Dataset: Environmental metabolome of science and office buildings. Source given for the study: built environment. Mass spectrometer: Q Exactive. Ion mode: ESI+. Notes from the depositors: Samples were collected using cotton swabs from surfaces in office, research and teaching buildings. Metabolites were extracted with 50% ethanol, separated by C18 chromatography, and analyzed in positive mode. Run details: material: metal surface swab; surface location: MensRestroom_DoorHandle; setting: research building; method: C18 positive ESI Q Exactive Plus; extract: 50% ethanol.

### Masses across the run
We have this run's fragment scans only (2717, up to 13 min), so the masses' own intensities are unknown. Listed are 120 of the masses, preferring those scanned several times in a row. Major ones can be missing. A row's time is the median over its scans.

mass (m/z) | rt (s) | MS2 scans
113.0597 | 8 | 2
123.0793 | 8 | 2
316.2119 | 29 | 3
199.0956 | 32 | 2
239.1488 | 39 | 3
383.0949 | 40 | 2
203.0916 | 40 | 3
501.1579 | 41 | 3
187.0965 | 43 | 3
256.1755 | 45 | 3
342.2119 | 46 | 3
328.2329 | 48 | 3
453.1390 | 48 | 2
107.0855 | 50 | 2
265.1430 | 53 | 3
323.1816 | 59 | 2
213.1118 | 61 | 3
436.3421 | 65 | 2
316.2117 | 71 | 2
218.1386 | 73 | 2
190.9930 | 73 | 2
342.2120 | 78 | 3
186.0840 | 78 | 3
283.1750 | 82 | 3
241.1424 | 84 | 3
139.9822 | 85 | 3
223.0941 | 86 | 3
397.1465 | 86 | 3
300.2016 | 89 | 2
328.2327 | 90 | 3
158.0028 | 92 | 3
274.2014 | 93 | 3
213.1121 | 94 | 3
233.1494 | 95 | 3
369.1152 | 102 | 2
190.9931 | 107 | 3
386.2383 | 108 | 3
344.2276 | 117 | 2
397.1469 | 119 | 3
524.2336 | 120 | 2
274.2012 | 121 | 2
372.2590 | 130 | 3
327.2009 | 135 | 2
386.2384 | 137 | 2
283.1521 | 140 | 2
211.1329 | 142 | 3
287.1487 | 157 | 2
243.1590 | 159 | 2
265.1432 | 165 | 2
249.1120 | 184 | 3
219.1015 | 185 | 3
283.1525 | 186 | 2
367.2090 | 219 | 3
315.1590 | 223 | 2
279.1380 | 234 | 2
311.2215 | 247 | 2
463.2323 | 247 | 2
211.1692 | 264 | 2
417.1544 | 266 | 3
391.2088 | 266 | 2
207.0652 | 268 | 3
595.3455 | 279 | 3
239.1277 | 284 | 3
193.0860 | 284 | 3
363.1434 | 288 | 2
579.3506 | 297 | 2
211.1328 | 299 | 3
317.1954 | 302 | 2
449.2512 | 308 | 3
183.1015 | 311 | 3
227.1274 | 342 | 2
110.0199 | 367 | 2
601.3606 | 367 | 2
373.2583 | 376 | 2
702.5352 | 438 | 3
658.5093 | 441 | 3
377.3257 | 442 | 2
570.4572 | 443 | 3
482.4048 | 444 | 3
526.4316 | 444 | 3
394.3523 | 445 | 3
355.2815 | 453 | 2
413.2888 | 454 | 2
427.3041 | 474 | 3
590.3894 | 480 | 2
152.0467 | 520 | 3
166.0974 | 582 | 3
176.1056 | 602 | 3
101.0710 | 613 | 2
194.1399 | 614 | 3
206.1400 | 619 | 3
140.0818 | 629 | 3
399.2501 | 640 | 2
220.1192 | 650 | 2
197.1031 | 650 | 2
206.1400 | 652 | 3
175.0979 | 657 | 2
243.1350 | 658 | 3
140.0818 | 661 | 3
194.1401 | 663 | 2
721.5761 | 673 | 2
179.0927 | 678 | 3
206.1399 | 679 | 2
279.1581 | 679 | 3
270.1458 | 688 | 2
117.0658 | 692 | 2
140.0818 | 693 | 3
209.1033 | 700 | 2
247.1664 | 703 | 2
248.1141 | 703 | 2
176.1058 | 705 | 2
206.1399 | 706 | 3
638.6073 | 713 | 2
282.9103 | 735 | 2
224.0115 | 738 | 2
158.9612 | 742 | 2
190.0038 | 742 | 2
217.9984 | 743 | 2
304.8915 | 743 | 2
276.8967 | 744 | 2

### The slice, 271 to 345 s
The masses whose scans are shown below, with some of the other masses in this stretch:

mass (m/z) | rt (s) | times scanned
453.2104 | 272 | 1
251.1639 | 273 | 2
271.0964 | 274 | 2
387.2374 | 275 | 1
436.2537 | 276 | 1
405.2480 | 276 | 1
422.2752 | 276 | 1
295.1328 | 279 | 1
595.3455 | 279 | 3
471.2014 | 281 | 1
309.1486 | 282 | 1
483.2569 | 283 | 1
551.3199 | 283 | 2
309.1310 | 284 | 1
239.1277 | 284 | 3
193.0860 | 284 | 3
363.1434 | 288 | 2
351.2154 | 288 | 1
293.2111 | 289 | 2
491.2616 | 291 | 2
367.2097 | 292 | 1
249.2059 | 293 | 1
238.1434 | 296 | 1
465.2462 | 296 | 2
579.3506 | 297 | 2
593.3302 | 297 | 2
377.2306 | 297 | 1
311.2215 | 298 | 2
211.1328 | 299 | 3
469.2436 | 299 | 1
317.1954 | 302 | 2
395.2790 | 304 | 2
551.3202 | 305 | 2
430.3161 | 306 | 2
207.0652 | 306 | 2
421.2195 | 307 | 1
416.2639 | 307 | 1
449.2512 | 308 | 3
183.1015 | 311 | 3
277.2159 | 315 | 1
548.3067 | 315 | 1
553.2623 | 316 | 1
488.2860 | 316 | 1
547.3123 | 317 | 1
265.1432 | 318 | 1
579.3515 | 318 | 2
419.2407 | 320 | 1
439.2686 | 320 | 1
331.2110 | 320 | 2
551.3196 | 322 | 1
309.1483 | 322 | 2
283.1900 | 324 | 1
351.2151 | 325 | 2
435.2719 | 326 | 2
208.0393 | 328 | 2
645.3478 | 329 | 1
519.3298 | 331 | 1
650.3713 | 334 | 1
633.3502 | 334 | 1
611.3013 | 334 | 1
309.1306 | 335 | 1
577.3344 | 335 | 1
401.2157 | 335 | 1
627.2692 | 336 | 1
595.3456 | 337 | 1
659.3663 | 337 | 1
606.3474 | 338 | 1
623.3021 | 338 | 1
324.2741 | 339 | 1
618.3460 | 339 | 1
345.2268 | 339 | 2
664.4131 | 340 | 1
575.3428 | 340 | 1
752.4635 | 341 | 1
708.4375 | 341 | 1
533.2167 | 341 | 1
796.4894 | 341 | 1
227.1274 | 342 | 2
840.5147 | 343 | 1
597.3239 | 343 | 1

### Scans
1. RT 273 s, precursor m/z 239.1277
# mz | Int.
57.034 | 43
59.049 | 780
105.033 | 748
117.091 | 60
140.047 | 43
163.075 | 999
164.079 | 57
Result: C13H19O4+; most likely C13H18O4 as [M+H]+. No structure assigned. Confidence 0.97.
Structure candidates for C13H18O4 [M+H]+, most likely first: 2-[2-(2-methoxyethoxy)ethoxy]-1-phenylethanone, COCCOCCOCC(=O)c1ccccc1 0.14; 1-(2-hydroxypropoxy)propan-2-yl benzoate, CC(O)COCC(C)OC(=O)c1ccccc1 0.09; something else 0.77
Peaks: 163.075 C10H11O2+ (C3H8O2 lost); 117.091 C6H13O2+ (C7H6O2 lost); 105.033 C7H5O+ (C6H14O3 lost); 59.049 C3H7O+ (C10H12O3 lost); 57.034 C3H5O+ (C10H14O3 lost)

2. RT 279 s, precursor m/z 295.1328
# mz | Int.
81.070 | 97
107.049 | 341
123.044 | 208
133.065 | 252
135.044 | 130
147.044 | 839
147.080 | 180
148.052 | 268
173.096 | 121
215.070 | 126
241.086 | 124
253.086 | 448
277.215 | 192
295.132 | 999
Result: Best ion formula, uncertain: C19H19O3+. Confidence 0.76.
Peaks: 295.132 precursor; 253.086 C16H13O3+ (C3H6 lost); 241.086 C15H13O3+ (C4H6 lost); 215.070 C13H11O3+ (C6H8 lost); 173.096 C12H13O+ (C7H6O2 lost); 148.052 C9H8O2+•; 147.080 C10H11O+ (C9H8O2 lost); 147.044 C9H7O2+ (C10H12O lost); 135.044 C8H7O2+ (C11H12O lost); 133.065 C9H9O+ (C10H10O2 lost); 123.044 C7H7O2+ (C12H12O lost); 107.049 C7H7O+ (C12H12O2 lost); 81.070 C6H9+

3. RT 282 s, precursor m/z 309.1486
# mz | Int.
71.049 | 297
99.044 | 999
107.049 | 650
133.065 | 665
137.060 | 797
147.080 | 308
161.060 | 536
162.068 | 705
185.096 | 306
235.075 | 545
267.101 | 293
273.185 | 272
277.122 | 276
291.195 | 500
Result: Ion formula C20H21O3+; adduct and structure open. Confidence 0.97.
Peaks: 277.122 C19H17O2+ (CH4O lost); 267.101 C17H15O3+ (C3H6 lost); 235.075 C16H11O2+ (C4H10O lost); 185.096 C13H13O+ (C7H8O2 lost); 162.068 C10H10O2+•; 161.060 C10H9O2+ (C10H12O lost); 147.080 C10H11O+ (C10H10O2 lost); 137.060 C8H9O2+ (C12H12O lost); 133.065 C9H9O+ (C11H12O2 lost); 107.049 C7H7O+; 99.044 C5H7O2+; 71.049 C4H7O+

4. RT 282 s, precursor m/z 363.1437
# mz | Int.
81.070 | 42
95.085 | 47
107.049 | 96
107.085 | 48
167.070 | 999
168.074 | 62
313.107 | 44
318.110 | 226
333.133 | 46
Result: Ion formula C19H23O7+; adduct and structure open. Confidence 1.00.
Peaks: 333.133 C18H21O6+ (CH2O lost); 318.110 C17H18O6+•; 313.107 C18H17O5+; 167.070 C9H11O3+ (C10H12O4 lost); 107.085 C8H11+; 107.049 C7H7O+; 95.085 C7H11+; 81.070 C6H9+

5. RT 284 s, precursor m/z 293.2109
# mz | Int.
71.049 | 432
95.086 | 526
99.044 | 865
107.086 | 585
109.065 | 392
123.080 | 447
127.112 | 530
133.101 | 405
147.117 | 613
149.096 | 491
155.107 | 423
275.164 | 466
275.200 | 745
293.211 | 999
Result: Ion formula C18H29O3+; adduct and structure open. Confidence 1.00.
Peaks: 293.211 precursor; 275.200 C18H27O2+ (H2O lost); 155.107 C9H15O2+ (C9H14O lost); 149.096 C10H13O+ (C8H16O2 lost); 147.117 C11H15+ (C7H14O3 lost); 133.101 C10H13+ (C8H16O3 lost); 127.112 C8H15O+ (C10H14O2 lost); 123.080 C8H11O+ (C10H18O2 lost); 109.065 C7H9O+ (C11H20O2 lost); 107.086 C8H11+ (C10H18O3 lost); 99.044 C5H7O2+ (C13H22O lost); 95.086 C7H11+ (C11H18O3 lost); 71.049 C4H7O+

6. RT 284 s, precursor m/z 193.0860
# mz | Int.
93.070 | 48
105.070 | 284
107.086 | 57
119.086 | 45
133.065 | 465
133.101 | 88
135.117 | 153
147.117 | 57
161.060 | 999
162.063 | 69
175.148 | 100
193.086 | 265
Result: Ion formula C11H13O3+; adduct and structure open. Confidence 1.00.
Peaks: 193.086 precursor; 161.060 C10H9O2+ (CH4O lost); 133.065 C9H9O+ (C2H4O2 lost); 119.086 C9H11+ (C2H2O3 lost); 107.086 C8H11+ (C3H2O3 lost); 105.070 C8H9+ (C3H4O3 lost); 93.070 C7H9+ (C4H4O3 lost)

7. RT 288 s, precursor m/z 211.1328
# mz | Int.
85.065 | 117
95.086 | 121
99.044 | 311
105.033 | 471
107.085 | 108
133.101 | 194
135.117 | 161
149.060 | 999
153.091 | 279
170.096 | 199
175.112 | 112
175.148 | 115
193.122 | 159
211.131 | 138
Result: Ion formula C12H19O3+; adduct and structure open. Confidence 0.99.
Peaks: 211.131 precursor; 193.122 C12H17O2+ (H2O lost); 175.112 C12H15O+ (2 H2O lost); 153.091 C9H13O2+ (C3H6O lost); 149.060 C9H9O2+; 135.117 C10H15+ (C2H4O3 lost); 133.101 C10H13+ (C2H6O3 lost); 107.085 C8H11+ (C4H8O3 lost); 105.033 C7H5O+; 99.044 C5H7O2+ (C7H12O lost); 95.086 C7H11+ (C5H8O3 lost); 85.065 C5H9O+ (C7H10O2 lost)

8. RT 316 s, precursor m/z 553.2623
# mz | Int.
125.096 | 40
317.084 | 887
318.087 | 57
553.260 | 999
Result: C26H42NaO11+; most likely C26H42O11 as [M+Na]+. No structure assigned. Confidence 0.77.
Peaks: 553.260 precursor; 317.084 C11H18NaO9+; 125.096 C8H13O+

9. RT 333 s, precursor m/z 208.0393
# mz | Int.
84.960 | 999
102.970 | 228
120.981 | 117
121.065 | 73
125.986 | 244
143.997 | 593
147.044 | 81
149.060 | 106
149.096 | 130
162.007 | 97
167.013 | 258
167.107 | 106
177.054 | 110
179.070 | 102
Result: Likely inorganic or metal-containing ion. A better scan would help confirm this. Confidence 0.78.

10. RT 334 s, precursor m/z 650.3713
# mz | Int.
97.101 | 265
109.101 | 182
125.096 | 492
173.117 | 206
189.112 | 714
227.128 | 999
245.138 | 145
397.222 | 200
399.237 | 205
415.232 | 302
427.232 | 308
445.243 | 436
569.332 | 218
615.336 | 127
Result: Best ion formula, uncertain: C31H56NO13+.
Peaks: 615.336 C31H51O12+ (H2O + NH3 lost); 569.332 C30H49O10+; 445.243 C22H37O9+; 427.232 C22H35O8+; 415.232 C21H35O8+; 399.237 C21H35O7+; 397.222 C21H33O7+; 245.138 C12H21O5+; 227.128 C12H19O4+; 189.112 C9H17O4+; 173.117 C9H17O3+; 125.096 C8H13O+; 109.101 C8H13+; 97.101 C7H13+

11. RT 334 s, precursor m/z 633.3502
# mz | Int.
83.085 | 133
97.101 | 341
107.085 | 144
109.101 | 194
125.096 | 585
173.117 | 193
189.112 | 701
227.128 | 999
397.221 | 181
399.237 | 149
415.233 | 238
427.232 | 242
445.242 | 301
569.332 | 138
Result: Best ion formula, uncertain: C31H53O13+. This ion alone may not settle the call. Confidence 0.64.
Peaks: 569.332 C30H49O10+ (CH2O2 + H2O lost); 445.242 C22H37O9+ (C9H16O4 lost); 427.232 C22H35O8+; 415.233 C21H35O8+; 399.237 C21H35O7+; 397.221 C21H33O7+; 227.128 C12H19O4+; 189.112 C9H17O4+; 173.117 C9H17O3+; 125.096 C8H13O+; 109.101 C8H13+; 107.085 C8H11+; 97.101 C7H13+; 83.085 C6H11+

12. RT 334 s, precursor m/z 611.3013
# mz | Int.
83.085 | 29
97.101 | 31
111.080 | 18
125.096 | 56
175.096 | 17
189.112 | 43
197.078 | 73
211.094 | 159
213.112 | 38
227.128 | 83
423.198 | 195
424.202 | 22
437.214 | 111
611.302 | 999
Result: Best ion formula, uncertain: C29H48NaO12+.
Peaks: 611.302 precursor; 437.214 C21H34NaO8+ (C8H14O4 lost); 423.198 C20H32NaO8+ (C9H16O4 lost); 227.128 C12H19O4+; 213.112 C11H17O4+; 211.094 C9H16NaO4+; 197.078 C8H14NaO4+; 189.112 C9H17O4+; 175.096 C8H15O4+; 125.096 C8H13O+; 111.080 C7H11O+; 97.101 C7H13+; 83.085 C6H11+

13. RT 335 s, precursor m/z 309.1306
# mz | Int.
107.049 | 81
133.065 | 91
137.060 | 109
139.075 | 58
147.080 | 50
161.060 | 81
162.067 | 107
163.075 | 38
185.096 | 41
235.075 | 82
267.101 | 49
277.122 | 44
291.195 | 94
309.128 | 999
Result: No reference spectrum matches. Formula: undetermined. Fragments with one fitting formula: 137.060 C8H9O2+, 107.049 C7H7O+.

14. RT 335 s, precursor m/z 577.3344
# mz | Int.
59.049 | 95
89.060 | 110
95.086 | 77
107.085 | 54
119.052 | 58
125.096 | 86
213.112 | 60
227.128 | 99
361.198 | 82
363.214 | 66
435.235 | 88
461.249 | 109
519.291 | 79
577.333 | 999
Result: Best ion formula, uncertain: C30H50NaO9+. Confidence 0.56.
Peaks: 577.333 precursor; 435.235 C22H36NaO7+ (C8H14O2 lost); 363.214 C19H32NaO5+; 361.198 C19H30NaO5+; 227.128 C12H19O4+; 213.112 C11H17O4+; 125.096 C8H13O+; 107.085 C8H11+; 95.086 C7H11+; 89.060 C4H9O2+; 59.049 C3H7O+

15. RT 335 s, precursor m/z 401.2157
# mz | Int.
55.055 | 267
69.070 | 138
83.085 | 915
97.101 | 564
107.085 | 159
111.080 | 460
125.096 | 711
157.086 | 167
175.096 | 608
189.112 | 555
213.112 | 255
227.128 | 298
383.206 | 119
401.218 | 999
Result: Best ion formula, uncertain: C20H33O8+. Confidence 0.70.
Peaks: 401.218 precursor; 383.206 C20H31O7+ (H2O lost); 227.128 C12H19O4+ (C8H14O4 lost); 213.112 C11H17O4+ (C9H16O4 lost); 189.112 C9H17O4+; 175.096 C8H15O4+; 157.086 C8H13O3+; 125.096 C8H13O+; 111.080 C7H11O+; 107.085 C8H11+; 97.101 C7H13+; 83.085 C6H11+; 69.070 C5H9+; 55.055 C4H7+

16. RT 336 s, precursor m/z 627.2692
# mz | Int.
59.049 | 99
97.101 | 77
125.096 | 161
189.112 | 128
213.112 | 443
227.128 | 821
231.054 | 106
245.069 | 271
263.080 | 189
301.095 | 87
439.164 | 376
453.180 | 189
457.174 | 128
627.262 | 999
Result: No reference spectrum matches. Formula: undetermined. Fragments with one fitting formula: 125.096 C8H13O+, 97.101 C7H13+, 59.049 C3H7O+.

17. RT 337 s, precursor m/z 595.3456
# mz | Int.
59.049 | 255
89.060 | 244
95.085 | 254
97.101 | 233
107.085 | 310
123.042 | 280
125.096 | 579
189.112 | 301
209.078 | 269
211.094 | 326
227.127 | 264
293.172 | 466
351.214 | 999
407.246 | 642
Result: Best ion formula, uncertain: C30H52NaO10+. This ion alone may not settle the call. Confidence 0.69.
Peaks: 351.214 C18H32NaO5+; 293.172 C15H26NaO4+; 227.127 C12H19O4+; 211.094 C9H16NaO4+; 209.078 C9H14NaO4+; 189.112 C9H17O4+; 125.096 C8H13O+; 123.042 C5H8NaO2+; 107.085 C8H11+; 97.101 C7H13+; 95.085 C7H11+; 89.060 C4H9O2+; 59.049 C3H7O+

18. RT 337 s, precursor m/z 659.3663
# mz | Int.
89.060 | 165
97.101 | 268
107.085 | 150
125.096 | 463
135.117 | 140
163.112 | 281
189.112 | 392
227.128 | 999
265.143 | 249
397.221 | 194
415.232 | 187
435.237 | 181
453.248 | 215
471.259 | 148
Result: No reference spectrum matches. Tentative formulas, best first: C32H56N2O10P+, score 0.45. Fragments with one fitting formula: 163.112 C11H15O+, 135.117 C10H15+, 125.096 C8H13O+, 107.085 C8H11+, 97.101 C7H13+, 89.060 C4H9O2+. Often a marker: 89.060 (polyethylene glycol unit); isomers are possible.

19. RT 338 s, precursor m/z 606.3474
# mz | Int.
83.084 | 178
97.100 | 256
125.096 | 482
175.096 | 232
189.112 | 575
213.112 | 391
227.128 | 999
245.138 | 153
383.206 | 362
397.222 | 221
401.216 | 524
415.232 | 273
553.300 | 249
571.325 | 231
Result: Best ion formula, uncertain: C29H52NO12+.
Peaks: 553.300 C29H45O10+ (2 H2O + NH3 lost); 415.232 C21H35O8+ (C8H17NO4 lost); 401.216 C20H33O8+; 397.222 C21H33O7+; 383.206 C20H31O7+; 245.138 C12H21O5+; 227.128 C12H19O4+; 213.112 C11H17O4+; 189.112 C9H17O4+; 175.096 C8H15O4+; 125.096 C8H13O+

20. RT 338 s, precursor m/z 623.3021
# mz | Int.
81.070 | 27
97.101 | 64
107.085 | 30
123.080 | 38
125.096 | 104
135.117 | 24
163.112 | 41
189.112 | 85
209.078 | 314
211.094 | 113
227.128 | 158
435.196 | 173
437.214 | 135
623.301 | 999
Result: Best ion formula, uncertain: C30H48NaO12+. Confidence 0.58.
Peaks: 623.301 precursor; 437.214 C21H34NaO8+ (C9H14O4 lost); 227.128 C12H19O4+; 211.094 C9H16NaO4+; 209.078 C9H14NaO4+; 189.112 C9H17O4+; 163.112 C11H15O+; 135.117 C10H15+; 125.096 C8H13O+; 123.080 C8H11O+; 107.085 C8H11+; 97.101 C7H13+; 81.070 C6H9+

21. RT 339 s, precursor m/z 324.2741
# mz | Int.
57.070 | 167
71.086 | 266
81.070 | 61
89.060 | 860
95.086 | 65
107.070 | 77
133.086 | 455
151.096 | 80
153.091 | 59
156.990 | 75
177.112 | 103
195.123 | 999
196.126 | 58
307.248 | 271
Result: Tentatively CCCCCCCCOCCOCCOCCOCCO (C16H34O5, [M+NH4]+). Confidence 0.65. Likely class: Organooxygen compounds.
Structure candidates for C16H34O5 [M+NH4]+, most likely first: CCCCCCCCOCCOCCOCCOCCO 0.65; something else 0.35
Peaks: 307.248 C16H35O5+ (NH3 lost); 195.123 C8H19O5+ (C8H19N lost); 177.112 C8H17O4+; 153.091 C9H13O2+; 151.096 C6H15O4+ (C10H23NO lost); 133.086 C6H13O3+; 107.070 C4H11O3+; 95.086 C7H11+; 89.060 C4H9O2+; 81.070 C6H9+; 71.086 C5H11+; 57.070 C4H9+

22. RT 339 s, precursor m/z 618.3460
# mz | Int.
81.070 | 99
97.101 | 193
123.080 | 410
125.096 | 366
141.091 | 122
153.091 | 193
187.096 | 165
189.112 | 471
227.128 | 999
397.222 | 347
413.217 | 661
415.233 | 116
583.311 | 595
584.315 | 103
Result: Best ion formula, uncertain: C30H52NO12+. This ion alone may not settle the call. Confidence 0.54.
Peaks: 583.311 C30H47O11+ (H2O + NH3 lost); 415.233 C21H35O8+; 413.217 C21H33O8+; 397.222 C21H33O7+; 227.128 C12H19O4+; 189.112 C9H17O4+; 187.096 C9H15O4+; 153.091 C9H13O2+; 141.091 C8H13O2+; 125.096 C8H13O+; 123.080 C8H11O+; 97.101 C7H13+; 81.070 C6H9+

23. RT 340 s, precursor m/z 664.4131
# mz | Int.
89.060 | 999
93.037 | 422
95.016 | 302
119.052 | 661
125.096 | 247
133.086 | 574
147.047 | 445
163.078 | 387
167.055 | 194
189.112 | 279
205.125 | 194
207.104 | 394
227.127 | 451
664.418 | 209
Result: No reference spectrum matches. Formula: undetermined. Fragments with one fitting formula: 133.086 C6H13O3+, 125.096 C8H13O+, 89.060 C4H9O2+. Often a marker: 133.086 (polyethylene glycol unit), 89.060 (polyethylene glycol unit); isomers are possible.

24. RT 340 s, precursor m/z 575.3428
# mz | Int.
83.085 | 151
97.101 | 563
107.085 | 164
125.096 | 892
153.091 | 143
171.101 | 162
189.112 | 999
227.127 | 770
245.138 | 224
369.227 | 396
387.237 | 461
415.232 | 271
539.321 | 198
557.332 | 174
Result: Best ion formula, uncertain: C29H51O11+.
Peaks: 557.332 C29H49O10+ (H2O lost); 539.321 C29H47O9+ (2 H2O lost); 415.232 C21H35O8+ (C8H16O3 lost); 387.237 C20H35O7+ (C9H16O4 lost); 369.227 C20H33O6+; 245.138 C12H21O5+; 227.127 C12H19O4+; 189.112 C9H17O4+; 171.101 C9H15O3+; 153.091 C9H13O2+; 125.096 C8H13O+; 107.085 C8H11+; 97.101 C7H13+; 83.085 C6H11+

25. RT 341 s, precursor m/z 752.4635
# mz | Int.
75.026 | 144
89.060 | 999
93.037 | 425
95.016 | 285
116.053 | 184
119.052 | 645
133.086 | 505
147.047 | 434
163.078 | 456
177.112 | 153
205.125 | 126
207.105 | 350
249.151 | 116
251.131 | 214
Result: Best ion formula, uncertain: C33H70NO17+. The call may need more than this one scan. Some main peaks are unassigned, so the spectrum may be mixed.

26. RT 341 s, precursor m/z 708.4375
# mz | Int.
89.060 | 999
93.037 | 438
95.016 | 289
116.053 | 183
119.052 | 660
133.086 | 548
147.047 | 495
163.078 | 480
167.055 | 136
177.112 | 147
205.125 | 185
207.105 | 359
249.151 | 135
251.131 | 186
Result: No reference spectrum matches. Formula: undetermined. Fragments with one fitting formula: 133.086 C6H13O3+, 89.060 C4H9O2+. Often a marker: 133.086 (polyethylene glycol unit), 89.060 (polyethylene glycol unit); isomers are possible.

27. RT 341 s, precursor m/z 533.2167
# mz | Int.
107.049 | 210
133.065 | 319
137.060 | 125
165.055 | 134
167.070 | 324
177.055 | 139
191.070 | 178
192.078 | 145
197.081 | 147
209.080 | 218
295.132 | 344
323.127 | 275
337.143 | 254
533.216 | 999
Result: Formula only (level 4): ion C31H33O8+; adduct uncertain.
Peaks: 533.216 precursor; 337.143 C21H21O4+ (C10H12O4 lost); 323.127 C20H19O4+; 295.132 C19H19O3+; 209.080 C11H13O4+; 197.081 C10H13O4+; 192.078 C11H12O3+•; 191.070 C11H11O3+; 177.055 C10H9O3+; 167.070 C9H11O3+; 165.055 C9H9O3+; 137.060 C8H9O2+; 133.065 C9H9O+; 107.049 C7H7O+

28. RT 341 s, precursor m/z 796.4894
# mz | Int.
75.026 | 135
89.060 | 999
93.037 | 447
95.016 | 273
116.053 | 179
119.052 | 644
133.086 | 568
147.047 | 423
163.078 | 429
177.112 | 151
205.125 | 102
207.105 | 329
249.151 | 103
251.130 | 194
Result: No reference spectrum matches. Formula: undetermined. Fragments with one fitting formula: 133.086 C6H13O3+, 89.060 C4H9O2+. Often a marker: 133.086 (polyethylene glycol unit), 89.060 (polyethylene glycol unit); isomers are possible.

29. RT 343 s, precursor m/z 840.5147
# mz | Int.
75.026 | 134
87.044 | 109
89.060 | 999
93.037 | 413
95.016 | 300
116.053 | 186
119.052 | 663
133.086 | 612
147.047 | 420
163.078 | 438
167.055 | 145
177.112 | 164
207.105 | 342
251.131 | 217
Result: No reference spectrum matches. Formula: undetermined. Fragments with one fitting formula: 133.086 C6H13O3+, 89.060 C4H9O2+, 87.044 C4H7O2+. Often a marker: 133.086 (polyethylene glycol unit), 89.060 (polyethylene glycol unit); isomers are possible.

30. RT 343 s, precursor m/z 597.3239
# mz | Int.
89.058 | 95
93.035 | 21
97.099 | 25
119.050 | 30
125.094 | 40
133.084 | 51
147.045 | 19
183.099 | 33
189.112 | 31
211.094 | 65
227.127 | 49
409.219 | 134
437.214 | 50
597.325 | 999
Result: Best ion formula, uncertain: C29H50NaO11+.
Peaks: 597.325 precursor; 437.214 C21H34NaO8+ (C8H16O3 lost); 409.219 C20H34NaO7+ (C9H16O4 lost); 227.127 C12H19O4+; 211.094 C9H16NaO4+; 189.112 C9H17O4+; 183.099 C8H16NaO3+; 147.045 C9H7O2+; 125.094 C6H14NaO+

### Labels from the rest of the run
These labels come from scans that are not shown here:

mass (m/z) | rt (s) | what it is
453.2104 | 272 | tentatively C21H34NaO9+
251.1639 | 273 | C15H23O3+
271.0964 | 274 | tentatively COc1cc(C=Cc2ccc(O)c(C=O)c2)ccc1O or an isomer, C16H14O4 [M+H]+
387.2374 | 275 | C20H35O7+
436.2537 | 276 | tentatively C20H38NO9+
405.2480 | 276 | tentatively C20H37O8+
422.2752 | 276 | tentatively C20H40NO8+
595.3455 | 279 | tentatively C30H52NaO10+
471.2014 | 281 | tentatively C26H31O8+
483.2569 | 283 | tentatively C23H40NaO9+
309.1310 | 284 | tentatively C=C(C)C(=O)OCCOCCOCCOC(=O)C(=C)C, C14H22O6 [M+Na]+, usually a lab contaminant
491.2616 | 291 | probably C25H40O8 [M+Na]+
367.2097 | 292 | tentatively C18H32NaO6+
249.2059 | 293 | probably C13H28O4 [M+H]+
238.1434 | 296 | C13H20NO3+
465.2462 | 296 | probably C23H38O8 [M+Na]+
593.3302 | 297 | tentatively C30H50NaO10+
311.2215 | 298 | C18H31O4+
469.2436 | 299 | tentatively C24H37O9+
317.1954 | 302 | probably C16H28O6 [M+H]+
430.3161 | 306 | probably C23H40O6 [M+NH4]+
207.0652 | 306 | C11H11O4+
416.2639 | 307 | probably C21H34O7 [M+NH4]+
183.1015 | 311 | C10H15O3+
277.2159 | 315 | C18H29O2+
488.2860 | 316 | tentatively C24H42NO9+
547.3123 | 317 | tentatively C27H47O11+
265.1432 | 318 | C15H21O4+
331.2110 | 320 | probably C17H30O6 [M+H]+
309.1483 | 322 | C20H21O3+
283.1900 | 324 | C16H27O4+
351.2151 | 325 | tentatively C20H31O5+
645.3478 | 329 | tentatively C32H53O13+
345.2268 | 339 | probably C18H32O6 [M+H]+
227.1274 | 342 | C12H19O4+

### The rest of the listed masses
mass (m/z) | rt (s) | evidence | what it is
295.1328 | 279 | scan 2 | tentatively C19H19O3+
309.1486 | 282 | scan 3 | C20H21O3+
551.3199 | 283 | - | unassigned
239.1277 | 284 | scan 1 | probably C13H18O4 [M+H]+
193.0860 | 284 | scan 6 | C11H13O3+
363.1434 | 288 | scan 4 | C19H23O7+
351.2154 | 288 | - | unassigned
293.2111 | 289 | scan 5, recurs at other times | C18H29O3+ (perhaps background, or a peak's tail)
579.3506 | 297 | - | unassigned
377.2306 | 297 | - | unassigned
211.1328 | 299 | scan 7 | C12H19O3+
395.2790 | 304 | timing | probably [M+H-H2O]+ of the molecule that gives 430.3161 (C23H40O6)
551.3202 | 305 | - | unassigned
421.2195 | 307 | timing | probably [M+Na]+ of the molecule that gives 416.2639 (C21H34O7)
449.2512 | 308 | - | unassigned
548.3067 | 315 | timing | probably [M+NH4]+ of the molecule that gives 553.2623 (C26H42O11)
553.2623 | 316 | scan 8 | probably C26H42O11 [M+Na]+
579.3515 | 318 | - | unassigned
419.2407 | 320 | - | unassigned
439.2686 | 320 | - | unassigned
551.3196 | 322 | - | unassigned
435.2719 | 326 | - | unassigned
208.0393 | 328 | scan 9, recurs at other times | probably an inorganic or metal-containing ion (perhaps background, or a peak's tail)
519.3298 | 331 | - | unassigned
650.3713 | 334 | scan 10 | tentatively C31H56NO13+
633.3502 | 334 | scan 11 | tentatively C31H53O13+
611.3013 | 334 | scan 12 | tentatively C29H48NaO12+
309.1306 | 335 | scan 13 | unassigned
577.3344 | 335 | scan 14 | tentatively C30H50NaO9+
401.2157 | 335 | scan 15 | tentatively C20H33O8+
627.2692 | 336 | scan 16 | unassigned
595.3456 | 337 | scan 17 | tentatively C30H52NaO10+
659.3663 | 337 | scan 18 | unassigned
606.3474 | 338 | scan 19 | tentatively C29H52NO12+
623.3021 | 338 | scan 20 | tentatively C30H48NaO12+
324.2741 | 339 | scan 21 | tentatively CCCCCCCCOCCOCCOCCOCCO, C16H34O5 [M+NH4]+, usually a lab contaminant
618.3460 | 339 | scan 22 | tentatively C30H52NO12+
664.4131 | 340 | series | likely an ethoxylated polymer, one of a series with steps of C2H4O
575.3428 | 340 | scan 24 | tentatively C29H51O11+
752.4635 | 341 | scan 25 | tentatively C33H70NO17+ (the spectrum may be mixed), in a PEG-type series, so probably a contaminant
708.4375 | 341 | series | likely an ethoxylated polymer, one of a series with steps of C2H4O
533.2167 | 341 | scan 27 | C31H33O8+
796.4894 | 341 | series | likely an ethoxylated polymer, one of a series with steps of C2H4O
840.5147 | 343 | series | likely an ethoxylated polymer, one of a series with steps of C2H4O
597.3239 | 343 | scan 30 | tentatively C29H50NaO11+

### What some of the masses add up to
- At 306 s, 2 masses probably come from one molecule, C23H40O6: 430.3161 [M+NH4]+ and 395.2790 [M+H-H2O]+.
- At 307 s, 2 masses probably come from one molecule, C21H34O7: 416.2639 [M+NH4]+ and 421.2195 [M+Na]+.
- At 316 s, 2 masses probably come from one molecule, C26H42O11: 553.2623 [M+Na]+ and 548.3067 [M+NH4]+.